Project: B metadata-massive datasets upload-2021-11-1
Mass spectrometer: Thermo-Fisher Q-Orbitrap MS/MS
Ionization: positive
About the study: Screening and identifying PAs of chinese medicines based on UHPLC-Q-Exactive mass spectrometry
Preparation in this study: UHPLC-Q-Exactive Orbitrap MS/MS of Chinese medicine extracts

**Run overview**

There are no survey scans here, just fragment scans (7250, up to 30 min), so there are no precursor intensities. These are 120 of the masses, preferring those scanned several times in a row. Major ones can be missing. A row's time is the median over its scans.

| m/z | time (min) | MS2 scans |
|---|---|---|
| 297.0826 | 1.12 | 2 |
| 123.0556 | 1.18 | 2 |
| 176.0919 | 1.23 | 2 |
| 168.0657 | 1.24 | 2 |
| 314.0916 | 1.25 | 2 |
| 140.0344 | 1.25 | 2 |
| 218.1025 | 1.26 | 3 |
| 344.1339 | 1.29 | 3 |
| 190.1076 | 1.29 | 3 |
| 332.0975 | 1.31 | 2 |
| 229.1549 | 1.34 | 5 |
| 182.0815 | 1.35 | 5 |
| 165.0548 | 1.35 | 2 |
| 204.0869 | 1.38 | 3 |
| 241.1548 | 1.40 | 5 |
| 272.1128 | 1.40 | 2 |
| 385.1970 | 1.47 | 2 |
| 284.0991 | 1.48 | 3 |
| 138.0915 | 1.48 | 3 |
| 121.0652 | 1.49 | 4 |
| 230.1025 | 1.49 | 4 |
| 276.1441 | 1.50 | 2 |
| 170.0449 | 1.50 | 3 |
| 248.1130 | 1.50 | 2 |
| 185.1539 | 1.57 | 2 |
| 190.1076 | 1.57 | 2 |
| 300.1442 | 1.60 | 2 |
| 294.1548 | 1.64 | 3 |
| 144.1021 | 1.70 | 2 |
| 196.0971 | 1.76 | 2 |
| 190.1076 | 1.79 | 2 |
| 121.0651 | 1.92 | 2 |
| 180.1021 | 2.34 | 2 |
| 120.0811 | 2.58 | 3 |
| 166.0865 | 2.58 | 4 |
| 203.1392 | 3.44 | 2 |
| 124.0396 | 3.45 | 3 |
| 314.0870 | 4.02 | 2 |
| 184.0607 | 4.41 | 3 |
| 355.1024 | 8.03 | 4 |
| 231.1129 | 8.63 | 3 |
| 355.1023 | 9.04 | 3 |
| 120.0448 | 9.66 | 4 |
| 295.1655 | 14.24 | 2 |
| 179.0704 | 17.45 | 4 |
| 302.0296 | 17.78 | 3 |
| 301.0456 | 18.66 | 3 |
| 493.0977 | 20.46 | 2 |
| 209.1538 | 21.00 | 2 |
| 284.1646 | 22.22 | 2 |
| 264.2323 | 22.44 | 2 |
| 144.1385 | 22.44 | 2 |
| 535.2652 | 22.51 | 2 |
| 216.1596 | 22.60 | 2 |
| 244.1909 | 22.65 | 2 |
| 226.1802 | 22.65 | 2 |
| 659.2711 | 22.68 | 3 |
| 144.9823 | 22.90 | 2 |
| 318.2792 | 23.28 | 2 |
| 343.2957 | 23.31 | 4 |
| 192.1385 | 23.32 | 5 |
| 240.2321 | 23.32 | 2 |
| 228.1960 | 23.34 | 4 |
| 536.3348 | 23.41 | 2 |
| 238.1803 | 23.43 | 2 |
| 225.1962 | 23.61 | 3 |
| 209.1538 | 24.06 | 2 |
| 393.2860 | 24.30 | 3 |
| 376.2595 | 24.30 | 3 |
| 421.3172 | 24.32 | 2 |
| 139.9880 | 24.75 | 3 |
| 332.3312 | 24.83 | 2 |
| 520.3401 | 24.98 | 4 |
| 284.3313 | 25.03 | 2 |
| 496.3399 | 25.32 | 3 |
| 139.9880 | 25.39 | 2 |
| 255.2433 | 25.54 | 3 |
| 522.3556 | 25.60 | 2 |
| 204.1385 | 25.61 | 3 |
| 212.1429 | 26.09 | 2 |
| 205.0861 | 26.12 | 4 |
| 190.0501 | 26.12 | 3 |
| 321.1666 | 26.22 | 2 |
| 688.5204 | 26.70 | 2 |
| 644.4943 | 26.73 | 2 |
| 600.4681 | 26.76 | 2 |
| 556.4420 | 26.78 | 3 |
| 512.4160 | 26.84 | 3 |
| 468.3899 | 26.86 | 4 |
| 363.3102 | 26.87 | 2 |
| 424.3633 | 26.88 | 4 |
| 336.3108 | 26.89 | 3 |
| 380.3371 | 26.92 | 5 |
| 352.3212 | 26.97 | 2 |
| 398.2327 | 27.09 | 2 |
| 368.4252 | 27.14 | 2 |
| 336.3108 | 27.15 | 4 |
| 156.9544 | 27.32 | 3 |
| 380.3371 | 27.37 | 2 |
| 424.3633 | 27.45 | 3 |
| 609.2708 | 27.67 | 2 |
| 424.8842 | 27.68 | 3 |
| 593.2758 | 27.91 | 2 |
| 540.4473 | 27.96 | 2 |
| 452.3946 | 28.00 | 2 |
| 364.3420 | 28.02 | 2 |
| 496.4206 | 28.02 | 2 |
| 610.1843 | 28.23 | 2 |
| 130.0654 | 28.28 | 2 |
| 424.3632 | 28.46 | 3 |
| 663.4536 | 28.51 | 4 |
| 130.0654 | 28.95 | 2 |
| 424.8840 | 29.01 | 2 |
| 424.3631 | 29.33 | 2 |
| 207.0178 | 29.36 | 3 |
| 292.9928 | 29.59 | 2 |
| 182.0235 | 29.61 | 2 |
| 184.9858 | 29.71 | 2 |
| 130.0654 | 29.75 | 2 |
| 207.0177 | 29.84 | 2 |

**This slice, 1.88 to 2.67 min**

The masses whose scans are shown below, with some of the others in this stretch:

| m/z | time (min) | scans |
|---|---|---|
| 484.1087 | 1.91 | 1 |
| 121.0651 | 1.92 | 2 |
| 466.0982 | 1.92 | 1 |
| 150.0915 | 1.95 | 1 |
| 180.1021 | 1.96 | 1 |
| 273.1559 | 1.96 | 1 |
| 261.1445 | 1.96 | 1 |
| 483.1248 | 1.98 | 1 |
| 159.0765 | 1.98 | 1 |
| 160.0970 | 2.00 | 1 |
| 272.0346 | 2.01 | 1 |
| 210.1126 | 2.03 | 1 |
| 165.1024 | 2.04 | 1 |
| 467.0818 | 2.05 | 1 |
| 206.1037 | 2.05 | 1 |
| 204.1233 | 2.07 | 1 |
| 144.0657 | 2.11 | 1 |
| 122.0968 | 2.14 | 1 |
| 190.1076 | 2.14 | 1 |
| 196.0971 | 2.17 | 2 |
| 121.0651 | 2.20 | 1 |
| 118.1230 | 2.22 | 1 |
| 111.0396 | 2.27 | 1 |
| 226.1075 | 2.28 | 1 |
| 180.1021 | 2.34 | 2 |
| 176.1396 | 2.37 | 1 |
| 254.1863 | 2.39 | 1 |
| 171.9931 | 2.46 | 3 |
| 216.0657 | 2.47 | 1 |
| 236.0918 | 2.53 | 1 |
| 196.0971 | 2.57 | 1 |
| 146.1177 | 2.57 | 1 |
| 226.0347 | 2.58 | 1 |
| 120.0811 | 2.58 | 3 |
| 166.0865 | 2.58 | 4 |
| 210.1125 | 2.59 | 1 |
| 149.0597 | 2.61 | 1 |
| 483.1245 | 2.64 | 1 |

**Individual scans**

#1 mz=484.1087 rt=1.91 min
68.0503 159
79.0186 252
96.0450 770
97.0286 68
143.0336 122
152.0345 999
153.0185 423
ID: Ion formula C20H22NO13+; adduct and structure open.
Peak formulas, by exact mass:
153.0185: C7H5O4+
152.0345: C7H6NO3+
143.0336: C6H7O4+
97.0286: C5H5O2+
96.0450: C5H6NO+
79.0186: C5H3O+
68.0503: C4H6N+

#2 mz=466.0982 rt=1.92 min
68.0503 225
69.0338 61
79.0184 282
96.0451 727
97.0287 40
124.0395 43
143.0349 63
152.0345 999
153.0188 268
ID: Ion formula C20H20NO12+; adduct and structure open.
Peak formulas, by exact mass:
153.0188: C7H5O4+
152.0345: C7H6NO3+
143.0349: C6H7O4+
124.0395: C6H6NO2+
97.0287: C5H5O2+
96.0451: C5H6NO+
79.0184: C5H3O+
69.0338: C4H5O+
68.0503: C4H6N+

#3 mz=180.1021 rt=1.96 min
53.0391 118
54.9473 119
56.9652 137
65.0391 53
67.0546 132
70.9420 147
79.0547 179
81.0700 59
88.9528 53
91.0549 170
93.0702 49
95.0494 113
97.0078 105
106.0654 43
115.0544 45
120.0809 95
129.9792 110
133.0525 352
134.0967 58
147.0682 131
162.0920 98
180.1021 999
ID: Ion formula C10H14NO2+; adduct and structure open.
Peak formulas, by exact mass:
180.1021: precursor
162.0920: C10H12NO+
147.0682: C9H9NO+•
134.0967: C9H12N+
133.0525: C8H7NO+•
120.0809: C8H10N+
115.0544: C9H7+
106.0654: C7H8N+
95.0494: C6H7O+
93.0702: C7H9+
91.0549: C7H7+
81.0700: C6H9+
79.0547: C6H7+
67.0546: C5H7+
65.0391: C5H5+
53.0391: C4H5+

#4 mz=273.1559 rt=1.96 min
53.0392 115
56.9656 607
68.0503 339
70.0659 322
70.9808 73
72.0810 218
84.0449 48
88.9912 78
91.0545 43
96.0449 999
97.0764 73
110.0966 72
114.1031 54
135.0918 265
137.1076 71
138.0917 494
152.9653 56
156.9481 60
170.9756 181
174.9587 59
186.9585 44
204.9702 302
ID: By mass alone: 138.0917 C8H12NO+, 137.1076 C8H13N2+, 135.0918 C8H11N2+, 114.1031 C5H12N3+, 110.0966 C7H12N+, 97.0764 C5H9N2+, 96.0449 C5H6NO+, 72.0810 C4H10N+. No confident formula. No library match.

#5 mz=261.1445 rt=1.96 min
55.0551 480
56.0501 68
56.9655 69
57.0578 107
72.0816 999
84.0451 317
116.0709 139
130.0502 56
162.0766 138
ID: C11H21N2O5+; most likely C11H20N2O5 as [M+H]+. No structure assigned.
Ranked candidates for C11H20N2O5 [M+H]+:
2-[(2-amino-3-methylbutanoyl)amino]hexanedioic acid, CC(C)C(N)C(=O)NC(CCCC(=O)O)C(=O)O (in silico) 0.06
COC(=O)CCC(NC(=O)C(N)C(C)C)C(=O)O 0.05
none of these 0.89
Peak formulas, by exact mass:
162.0766: C6H12NO4+
130.0502: C5H8NO3+
116.0709: C5H10NO2+
84.0451: C4H6NO+
72.0816: C4H10N+
56.0501: C3H6N+
55.0551: C4H7+

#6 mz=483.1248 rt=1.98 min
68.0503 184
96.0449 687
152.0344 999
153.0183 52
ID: Ion formula C20H23N2O12+; adduct and structure open. Another ion of the same compound would help confirm this.
Peak formulas, by exact mass:
153.0183: C7H5O4+
152.0344: C7H6NO3+
96.0449: C5H6NO+
68.0503: C4H6N+

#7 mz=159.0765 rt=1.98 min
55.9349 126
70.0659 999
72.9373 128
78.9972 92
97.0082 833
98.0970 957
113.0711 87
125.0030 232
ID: Best ion formula, uncertain: C6H11N2O3+. Some main peaks are unassigned, so the spectrum may be mixed.

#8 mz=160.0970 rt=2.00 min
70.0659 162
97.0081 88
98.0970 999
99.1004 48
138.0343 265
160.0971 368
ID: C7H14NO3+; most likely C7H13NO3 as [M+H]+. No structure assigned.
Peak formulas, by exact mass:
160.0971: precursor
98.0970: C6H12N+
70.0659: C4H8N+

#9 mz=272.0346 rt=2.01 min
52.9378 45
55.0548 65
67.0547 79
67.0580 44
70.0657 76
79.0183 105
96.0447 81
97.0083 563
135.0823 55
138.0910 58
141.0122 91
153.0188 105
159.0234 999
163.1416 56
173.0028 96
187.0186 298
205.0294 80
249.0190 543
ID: By mass alone: 96.0447 C5H6NO+, 79.0183 C5H3O+, 70.0657 C4H8N+, 67.0547 C5H7+, 55.0548 C4H7+. No confident formula. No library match.

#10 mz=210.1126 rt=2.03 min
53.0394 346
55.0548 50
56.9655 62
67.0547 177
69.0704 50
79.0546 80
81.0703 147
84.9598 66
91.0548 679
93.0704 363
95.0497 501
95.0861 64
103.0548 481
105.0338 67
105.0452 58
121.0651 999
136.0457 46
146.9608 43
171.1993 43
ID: Ion formula C11H16NO3+; adduct and structure open.
Peak formulas, by exact mass:
121.0651: C8H9O+
105.0338: C7H5O+
103.0548: C8H7+
95.0861: C7H11+
95.0497: C6H7O+
93.0704: C7H9+
91.0548: C7H7+
81.0703: C6H9+
79.0546: C6H7+
69.0704: C5H9+
67.0547: C5H7+
55.0548: C4H7+
53.0394: C4H5+

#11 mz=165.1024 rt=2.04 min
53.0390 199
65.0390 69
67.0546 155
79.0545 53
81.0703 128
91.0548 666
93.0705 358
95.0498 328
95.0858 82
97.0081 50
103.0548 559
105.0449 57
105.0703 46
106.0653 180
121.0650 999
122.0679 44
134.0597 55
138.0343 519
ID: Ion formula C9H13N2O+; adduct and structure open.
Peak formulas, by exact mass:
134.0597: C8H8NO+
121.0650: C8H9O+
106.0653: C7H8N+
105.0703: C8H9+
105.0449: C6H5N2+
103.0548: C8H7+
95.0858: C7H11+
95.0498: C6H7O+
93.0705: C7H9+
91.0548: C7H7+
81.0703: C6H9+
79.0545: C6H7+
67.0546: C5H7+
65.0390: C5H5+
53.0390: C4H5+

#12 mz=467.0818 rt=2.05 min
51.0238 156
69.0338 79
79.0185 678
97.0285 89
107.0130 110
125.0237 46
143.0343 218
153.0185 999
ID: C20H19O13+; most likely C20H20O14 as [M+H-H2O]+. No structure assigned. Likely class: Benzene and substituted derivatives.
Ranked candidates for C20H20O14 [M+H-H2O]+:
Hamamelitannin, O=C(OCC1OC(O)C(O)(COC(=O)c2cc(O)c(O)c(O)c2)C1O)c1cc(O)c(O)c(O)c1 0.10
O=C(OCC1OC(O)C(OC(=O)c2cc(O)c(O)c(O)c2)C(O)C1O)c1cc(O)c(O)c(O)c1 0.09
O=C(OCC1OC(OC(=O)c2cc(O)c(O)c(O)c2)C(O)C(O)C1O)c1cc(O)c(O)c(O)c1 0.08
O=CC(O)C(O)C(OC(=O)c1cc(O)c(O)c(O)c1)C(O)COC(=O)c1cc(O)c(O)c(O)c1 0.06
O=C(OCC1OC(O)C(O)C(OC(=O)c2cc(O)c(O)c(O)c2)C1O)c1cc(O)c(O)c(O)c1 0.04
none of these 0.63
Peak formulas, by exact mass:
153.0185: C7H5O4+
143.0343: C6H7O4+
125.0237: C6H5O3+
97.0285: C5H5O2+
79.0185: C5H3O+
69.0338: C4H5O+
51.0238: C4H3+

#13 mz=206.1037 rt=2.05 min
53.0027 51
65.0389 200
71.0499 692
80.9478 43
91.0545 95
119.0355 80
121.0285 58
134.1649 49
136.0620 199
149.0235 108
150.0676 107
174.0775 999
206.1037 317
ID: Ion formula C9H12N5O+; adduct and structure open. Likely class: Imidazopyrimidines.
Peak formulas, by exact mass:
206.1037: precursor
174.0775: C8H8N5+
150.0676: C7H8N3O+
136.0620: C5H6N5+
119.0355: C5H3N4+
71.0499: C4H7O+
65.0389: C5H5+
53.0027: C3HO+

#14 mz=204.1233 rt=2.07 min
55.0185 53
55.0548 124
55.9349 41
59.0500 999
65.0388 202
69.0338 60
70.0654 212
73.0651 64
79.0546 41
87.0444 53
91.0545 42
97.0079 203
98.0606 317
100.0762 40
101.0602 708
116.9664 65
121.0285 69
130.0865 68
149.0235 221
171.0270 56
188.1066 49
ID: Ion formula C9H18NO4+; adduct and structure open.
Peak formulas, by exact mass:
130.0865: C6H12NO2+
101.0602: C5H9O2+
100.0762: C5H10NO+
98.0606: C5H8NO+
91.0545: C7H7+
87.0444: C4H7O2+
79.0546: C6H7+
73.0651: C4H9O+
70.0654: C4H8N+
69.0338: C4H5O+
65.0388: C5H5+
59.0500: C3H7O+
55.0548: C4H7+
55.0185: C3H3O+

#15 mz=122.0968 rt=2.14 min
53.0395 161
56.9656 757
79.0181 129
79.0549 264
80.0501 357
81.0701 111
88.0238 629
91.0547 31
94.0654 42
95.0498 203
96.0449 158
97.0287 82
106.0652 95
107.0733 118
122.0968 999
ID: C8H12N+; most likely C8H11N as [M+H]+. No structure assigned.

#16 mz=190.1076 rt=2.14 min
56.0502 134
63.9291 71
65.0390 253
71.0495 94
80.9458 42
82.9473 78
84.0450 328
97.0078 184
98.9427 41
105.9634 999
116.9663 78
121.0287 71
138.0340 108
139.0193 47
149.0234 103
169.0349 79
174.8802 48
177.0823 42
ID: Best ion formula, uncertain: C8H16NO4+. Some main peaks are unassigned, so the spectrum may be mixed.

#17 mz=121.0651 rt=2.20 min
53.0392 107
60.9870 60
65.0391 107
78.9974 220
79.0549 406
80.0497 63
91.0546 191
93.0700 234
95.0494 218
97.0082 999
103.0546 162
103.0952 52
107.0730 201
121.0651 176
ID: Ion formula C8H9O+; adduct and structure open.
Peak formulas, by exact mass:
121.0651: precursor
103.0546: C8H7+
95.0494: C6H7O+
93.0700: C7H9+
91.0546: C7H7+
79.0549: C6H7+
65.0391: C5H5+
53.0392: C4H5+

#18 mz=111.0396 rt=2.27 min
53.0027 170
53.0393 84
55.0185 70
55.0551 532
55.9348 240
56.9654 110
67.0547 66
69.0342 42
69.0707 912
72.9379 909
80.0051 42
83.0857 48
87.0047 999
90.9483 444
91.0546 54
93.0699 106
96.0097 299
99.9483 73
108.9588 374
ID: No confident formula. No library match.

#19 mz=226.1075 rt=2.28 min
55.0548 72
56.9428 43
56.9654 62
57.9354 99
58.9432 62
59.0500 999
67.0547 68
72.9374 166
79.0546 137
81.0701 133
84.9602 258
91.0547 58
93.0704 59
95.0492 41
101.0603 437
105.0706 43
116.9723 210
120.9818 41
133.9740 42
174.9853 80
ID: Best ion formula, uncertain: C11H16NO4+.
Peak formulas, by exact mass:
105.0706: C8H9+
101.0603: C5H9O2+
95.0492: C6H7O+
93.0704: C7H9+
91.0547: C7H7+
81.0701: C6H9+
79.0546: C6H7+
67.0547: C5H7+
59.0500: C3H7O+
55.0548: C4H7+

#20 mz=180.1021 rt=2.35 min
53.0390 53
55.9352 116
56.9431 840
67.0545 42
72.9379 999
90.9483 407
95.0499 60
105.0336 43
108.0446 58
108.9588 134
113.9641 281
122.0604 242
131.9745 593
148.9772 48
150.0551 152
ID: C10H14NO2+; most likely C10H13NO2 as [M+H]+. No structure assigned. Some main peaks are unassigned, so the spectrum may be mixed.

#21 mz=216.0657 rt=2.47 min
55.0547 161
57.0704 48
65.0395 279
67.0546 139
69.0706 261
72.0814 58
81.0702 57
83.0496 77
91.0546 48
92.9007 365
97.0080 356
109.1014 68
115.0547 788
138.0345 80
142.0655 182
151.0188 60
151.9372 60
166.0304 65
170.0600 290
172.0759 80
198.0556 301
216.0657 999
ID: C12H10NO3+; most likely C12H9NO3 as [M+H]+. No structure assigned.
Peak formulas, by exact mass:
216.0657: precursor
198.0556: C12H8NO2+
172.0759: C11H10NO+
170.0600: C11H8NO+
142.0655: C10H8N+
115.0547: C9H7+
91.0546: C7H7+
65.0395: C5H5+

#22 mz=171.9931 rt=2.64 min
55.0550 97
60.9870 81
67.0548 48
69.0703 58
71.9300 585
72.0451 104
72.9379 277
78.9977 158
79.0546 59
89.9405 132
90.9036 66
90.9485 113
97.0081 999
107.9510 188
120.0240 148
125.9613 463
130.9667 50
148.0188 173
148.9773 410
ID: No confident formula. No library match.

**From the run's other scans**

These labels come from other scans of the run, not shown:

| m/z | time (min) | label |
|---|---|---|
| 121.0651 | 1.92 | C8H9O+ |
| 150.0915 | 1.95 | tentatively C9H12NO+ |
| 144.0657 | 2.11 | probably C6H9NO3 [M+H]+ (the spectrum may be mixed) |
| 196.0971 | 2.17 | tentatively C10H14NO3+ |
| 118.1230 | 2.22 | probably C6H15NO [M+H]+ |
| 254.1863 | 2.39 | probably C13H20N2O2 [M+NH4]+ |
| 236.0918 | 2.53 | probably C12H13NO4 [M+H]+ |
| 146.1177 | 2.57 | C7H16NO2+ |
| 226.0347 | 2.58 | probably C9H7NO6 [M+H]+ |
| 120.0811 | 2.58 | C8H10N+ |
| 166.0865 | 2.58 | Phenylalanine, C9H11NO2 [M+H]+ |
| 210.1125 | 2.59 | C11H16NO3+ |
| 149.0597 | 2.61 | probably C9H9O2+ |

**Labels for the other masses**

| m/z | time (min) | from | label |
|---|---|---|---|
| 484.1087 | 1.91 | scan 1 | C20H22NO13+ |
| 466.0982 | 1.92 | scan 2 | C20H20NO12+ |
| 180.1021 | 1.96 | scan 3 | C10H14NO2+ |
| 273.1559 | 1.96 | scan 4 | unknown |
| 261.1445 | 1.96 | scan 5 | probably C11H20N2O5 [M+H]+ |
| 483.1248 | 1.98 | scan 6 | probably C20H23N2O12+ |
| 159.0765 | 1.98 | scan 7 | tentatively C6H11N2O3+ (the spectrum may be mixed) |
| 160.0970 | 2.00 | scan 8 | probably C7H13NO3 [M+H]+ |
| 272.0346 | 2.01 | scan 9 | unknown |
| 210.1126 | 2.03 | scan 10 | C11H16NO3+ |
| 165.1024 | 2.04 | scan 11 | C9H13N2O+ |
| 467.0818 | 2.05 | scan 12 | probably C20H20O14 [M+H-H2O]+ |
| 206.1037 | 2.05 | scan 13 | C9H12N5O+ |
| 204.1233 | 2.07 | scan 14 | C9H18NO4+ |
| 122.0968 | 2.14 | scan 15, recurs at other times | probably C8H11N [M+H]+ (perhaps background, or a peak's tail) |
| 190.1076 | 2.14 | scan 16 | tentatively C8H16NO4+ (the spectrum may be mixed) |
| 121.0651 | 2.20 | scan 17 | C8H9O+ |
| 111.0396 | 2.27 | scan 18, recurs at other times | unknown (perhaps background, or a peak's tail) |
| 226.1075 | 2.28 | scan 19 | tentatively C11H16NO4+ |
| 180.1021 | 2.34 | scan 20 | probably C10H13NO2 [M+H]+ (the spectrum may be mixed) |
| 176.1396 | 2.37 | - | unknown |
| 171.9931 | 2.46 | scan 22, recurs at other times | unknown (perhaps background, or a peak's tail) |
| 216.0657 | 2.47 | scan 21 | probably C12H9NO3 [M+H]+ |
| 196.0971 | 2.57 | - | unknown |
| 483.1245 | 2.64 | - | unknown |